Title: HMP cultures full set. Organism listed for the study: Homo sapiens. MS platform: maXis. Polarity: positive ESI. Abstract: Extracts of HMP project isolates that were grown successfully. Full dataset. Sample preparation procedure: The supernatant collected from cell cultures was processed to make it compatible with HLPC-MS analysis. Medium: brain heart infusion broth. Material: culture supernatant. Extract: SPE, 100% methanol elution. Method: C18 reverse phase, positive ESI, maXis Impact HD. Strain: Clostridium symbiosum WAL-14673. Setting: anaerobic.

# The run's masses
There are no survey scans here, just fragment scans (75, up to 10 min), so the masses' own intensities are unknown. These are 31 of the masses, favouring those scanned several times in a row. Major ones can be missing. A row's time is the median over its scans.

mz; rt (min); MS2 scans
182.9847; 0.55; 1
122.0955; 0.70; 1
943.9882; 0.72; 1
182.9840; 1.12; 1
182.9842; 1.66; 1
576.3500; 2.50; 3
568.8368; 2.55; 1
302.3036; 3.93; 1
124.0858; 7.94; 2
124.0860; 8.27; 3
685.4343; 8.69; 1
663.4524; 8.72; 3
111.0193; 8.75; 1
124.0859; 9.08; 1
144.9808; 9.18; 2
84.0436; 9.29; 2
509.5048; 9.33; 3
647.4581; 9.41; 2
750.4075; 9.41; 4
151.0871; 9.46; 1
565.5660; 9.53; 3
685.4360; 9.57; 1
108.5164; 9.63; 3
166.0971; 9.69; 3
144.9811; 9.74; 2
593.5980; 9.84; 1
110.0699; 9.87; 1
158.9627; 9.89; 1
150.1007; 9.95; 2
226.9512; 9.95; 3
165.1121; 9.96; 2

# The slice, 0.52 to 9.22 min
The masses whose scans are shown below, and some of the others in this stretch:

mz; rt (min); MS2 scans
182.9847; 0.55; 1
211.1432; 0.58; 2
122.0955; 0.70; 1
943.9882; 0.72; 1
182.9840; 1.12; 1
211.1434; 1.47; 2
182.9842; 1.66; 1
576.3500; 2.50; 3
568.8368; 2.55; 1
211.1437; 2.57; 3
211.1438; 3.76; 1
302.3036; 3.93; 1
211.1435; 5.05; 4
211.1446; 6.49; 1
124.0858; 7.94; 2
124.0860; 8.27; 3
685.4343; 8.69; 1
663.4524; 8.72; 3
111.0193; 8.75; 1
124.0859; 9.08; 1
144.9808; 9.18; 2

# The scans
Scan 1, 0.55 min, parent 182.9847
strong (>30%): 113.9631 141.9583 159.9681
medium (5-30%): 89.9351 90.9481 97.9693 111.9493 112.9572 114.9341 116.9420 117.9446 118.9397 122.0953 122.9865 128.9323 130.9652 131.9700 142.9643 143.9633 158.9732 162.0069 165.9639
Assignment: Likely inorganic or metal-containing ion.

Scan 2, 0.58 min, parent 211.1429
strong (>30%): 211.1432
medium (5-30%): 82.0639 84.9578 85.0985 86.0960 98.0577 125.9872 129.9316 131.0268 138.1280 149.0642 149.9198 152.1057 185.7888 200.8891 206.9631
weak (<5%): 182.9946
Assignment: Ion formula C11H19N2O2+; adduct and structure open. A better scan would help confirm this.

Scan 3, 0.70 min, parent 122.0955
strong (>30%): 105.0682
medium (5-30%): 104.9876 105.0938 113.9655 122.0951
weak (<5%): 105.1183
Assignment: Tentative composition C8H12N+. A better scan would help confirm this.

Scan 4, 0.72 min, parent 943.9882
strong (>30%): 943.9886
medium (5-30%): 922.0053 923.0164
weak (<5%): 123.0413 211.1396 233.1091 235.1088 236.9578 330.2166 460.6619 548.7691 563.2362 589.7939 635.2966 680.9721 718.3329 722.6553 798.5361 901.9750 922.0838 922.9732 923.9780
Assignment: Precursor loses HF to 923.9780, C2H2O to 901.9750. No confident formula. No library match.

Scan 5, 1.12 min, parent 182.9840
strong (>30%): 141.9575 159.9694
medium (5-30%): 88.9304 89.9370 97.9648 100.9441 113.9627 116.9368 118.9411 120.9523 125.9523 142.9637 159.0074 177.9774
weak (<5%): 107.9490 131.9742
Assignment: Likely inorganic or metal-containing ion.

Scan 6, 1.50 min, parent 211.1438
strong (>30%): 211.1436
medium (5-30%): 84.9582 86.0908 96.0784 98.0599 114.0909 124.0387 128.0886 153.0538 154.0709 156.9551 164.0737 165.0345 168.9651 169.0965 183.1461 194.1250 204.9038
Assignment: Ion C11H19N2O2+, likely [M+H]+ of C11H18N2O2; structure open.

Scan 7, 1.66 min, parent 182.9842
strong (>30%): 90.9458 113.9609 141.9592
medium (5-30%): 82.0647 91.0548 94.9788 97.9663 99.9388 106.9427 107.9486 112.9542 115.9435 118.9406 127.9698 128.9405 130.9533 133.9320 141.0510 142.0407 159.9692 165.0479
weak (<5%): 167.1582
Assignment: Likely inorganic or metal-containing ion. A better scan would help confirm this.

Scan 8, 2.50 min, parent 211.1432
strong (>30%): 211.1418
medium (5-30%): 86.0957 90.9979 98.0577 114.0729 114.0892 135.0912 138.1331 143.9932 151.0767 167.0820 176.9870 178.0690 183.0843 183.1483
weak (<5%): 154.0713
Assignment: Tentative composition C11H19N2O2+.

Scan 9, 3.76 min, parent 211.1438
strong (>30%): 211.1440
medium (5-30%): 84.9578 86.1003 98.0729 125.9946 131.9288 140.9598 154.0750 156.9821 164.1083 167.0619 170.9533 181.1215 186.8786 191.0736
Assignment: Ion formula C11H19N2O2+; adduct and structure open. A better scan would help confirm this.

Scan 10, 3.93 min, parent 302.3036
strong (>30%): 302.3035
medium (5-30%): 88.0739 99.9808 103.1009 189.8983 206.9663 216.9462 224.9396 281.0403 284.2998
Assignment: Ion formula C18H40NO2+; adduct and structure open. A better scan would help confirm this.

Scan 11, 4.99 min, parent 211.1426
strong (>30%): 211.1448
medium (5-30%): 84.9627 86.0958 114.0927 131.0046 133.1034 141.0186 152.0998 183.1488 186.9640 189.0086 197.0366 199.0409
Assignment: Tentative composition C11H19N2O2+. A better scan would help confirm this.

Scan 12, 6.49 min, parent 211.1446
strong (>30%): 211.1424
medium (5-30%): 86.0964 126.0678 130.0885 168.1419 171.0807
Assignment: Tentative composition C11H19N2O2+.
Peak formulas, by exact mass:
- 211.1424 = C11H19N2O2+ (precursor)
- 86.0964 = C5H12N+

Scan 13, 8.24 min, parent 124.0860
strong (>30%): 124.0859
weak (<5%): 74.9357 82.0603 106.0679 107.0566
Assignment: Ion formula C6H10N3+; adduct and structure open. A better scan would help confirm this.

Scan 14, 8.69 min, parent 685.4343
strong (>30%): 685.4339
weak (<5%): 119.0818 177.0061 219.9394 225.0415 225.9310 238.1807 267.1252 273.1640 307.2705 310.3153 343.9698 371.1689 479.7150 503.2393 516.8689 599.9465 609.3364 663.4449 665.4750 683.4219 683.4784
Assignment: Tentative composition C42H63NaO4P+. Another ion of the same compound would help confirm this.

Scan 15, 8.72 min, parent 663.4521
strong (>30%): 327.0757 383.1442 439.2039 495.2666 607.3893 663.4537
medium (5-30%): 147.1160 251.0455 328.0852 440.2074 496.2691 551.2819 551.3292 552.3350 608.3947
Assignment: C42H63O4P, seen as [M+H]+. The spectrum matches Tris(2,4-di-tert-butylphenyl)phosphate, CC(C)(C)c1ccc(OP(=O)(Oc2ccc(C(C)(C)C)cc2C(C)(C)C)Oc2ccc(C(C)(C)C)cc2C(C)(C)C)c(C(C)(C)C)c1 (MSI level 2).
Peak formulas, by exact mass:
- 663.4537 = C42H64O4P+ (precursor)
- 607.3893 = C38H56O4P+
- 552.3350 = C34H49O4P+•
- 551.3292 = C34H48O4P+
- 495.2666 = C30H40O4P+
- 439.2039 = C26H32O4P+
- 327.0757 = C18H16O4P+

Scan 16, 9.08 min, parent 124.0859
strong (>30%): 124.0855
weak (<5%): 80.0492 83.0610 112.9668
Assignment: Ion formula C6H10N3+; adduct and structure open. A better scan would help confirm this.
Peak formulas, by exact mass:
- 124.0855 = C6H10N3+ (precursor)
- 83.0610 = C4H7N2+
- 80.0492 = C5H6N+

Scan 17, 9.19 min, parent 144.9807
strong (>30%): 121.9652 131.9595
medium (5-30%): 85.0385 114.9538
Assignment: Tentative composition C2H7ClO3P+. A better scan would help confirm this. Some main peaks are unassigned, so the spectrum may be mixed.

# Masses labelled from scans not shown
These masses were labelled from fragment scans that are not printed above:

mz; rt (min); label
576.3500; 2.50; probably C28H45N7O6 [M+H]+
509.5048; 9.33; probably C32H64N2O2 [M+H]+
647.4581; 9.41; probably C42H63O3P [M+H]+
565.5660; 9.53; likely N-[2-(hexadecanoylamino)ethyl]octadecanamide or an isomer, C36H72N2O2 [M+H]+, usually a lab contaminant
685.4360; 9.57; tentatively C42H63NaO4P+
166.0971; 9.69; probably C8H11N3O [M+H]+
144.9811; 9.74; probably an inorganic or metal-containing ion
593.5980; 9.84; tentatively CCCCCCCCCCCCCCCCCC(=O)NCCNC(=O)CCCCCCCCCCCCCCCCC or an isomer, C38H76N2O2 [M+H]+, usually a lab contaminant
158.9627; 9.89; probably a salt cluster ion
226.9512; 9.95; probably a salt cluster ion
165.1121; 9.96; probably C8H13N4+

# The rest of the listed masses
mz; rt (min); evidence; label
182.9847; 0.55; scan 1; probably an inorganic or metal-containing ion
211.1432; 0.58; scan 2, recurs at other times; probably C11H19N2O2+ (perhaps background, or a peak's tail)
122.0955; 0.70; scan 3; tentatively C8H12N+
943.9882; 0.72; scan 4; unassigned
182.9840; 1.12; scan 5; probably an inorganic or metal-containing ion
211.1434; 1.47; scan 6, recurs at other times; probably C11H18N2O2 [M+H]+ (perhaps background, or a peak's tail)
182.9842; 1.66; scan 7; probably an inorganic or metal-containing ion
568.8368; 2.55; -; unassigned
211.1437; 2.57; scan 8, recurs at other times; tentatively C11H19N2O2+ (perhaps background, or a peak's tail)
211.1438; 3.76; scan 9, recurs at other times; probably C11H19N2O2+ (perhaps background, or a peak's tail)
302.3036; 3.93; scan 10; probably C18H40NO2+
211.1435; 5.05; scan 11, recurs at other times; tentatively C11H19N2O2+ (perhaps background, or a peak's tail)
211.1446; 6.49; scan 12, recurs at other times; tentatively C11H19N2O2+ (perhaps background, or a peak's tail)
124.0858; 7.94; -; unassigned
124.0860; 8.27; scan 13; probably C6H10N3+
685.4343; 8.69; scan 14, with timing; probably [M+Na]+ of the molecule that gives 663.4524 (putatively Tris(2,4-di-tert-butylphenyl)phosphate), usually a lab contaminant
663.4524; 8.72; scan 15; putatively Tris(2,4-di-tert-butylphenyl)phosphate, C42H63O4P [M+H]+, usually a lab contaminant
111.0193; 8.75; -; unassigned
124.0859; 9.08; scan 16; probably C6H10N3+
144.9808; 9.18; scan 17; tentatively C2H7ClO3P+ (the spectrum may be mixed)
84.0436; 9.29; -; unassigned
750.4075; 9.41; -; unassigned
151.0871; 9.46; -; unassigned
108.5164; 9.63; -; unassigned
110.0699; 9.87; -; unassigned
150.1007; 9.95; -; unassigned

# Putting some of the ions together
- At 8.72 min, 2 masses probably come from one molecule, putatively Tris(2,4-di-tert-butylphenyl)phosphate (C42H63O4P), usually a lab contaminant: 663.4524 [M+H]+ and 685.4343 [M+Na]+.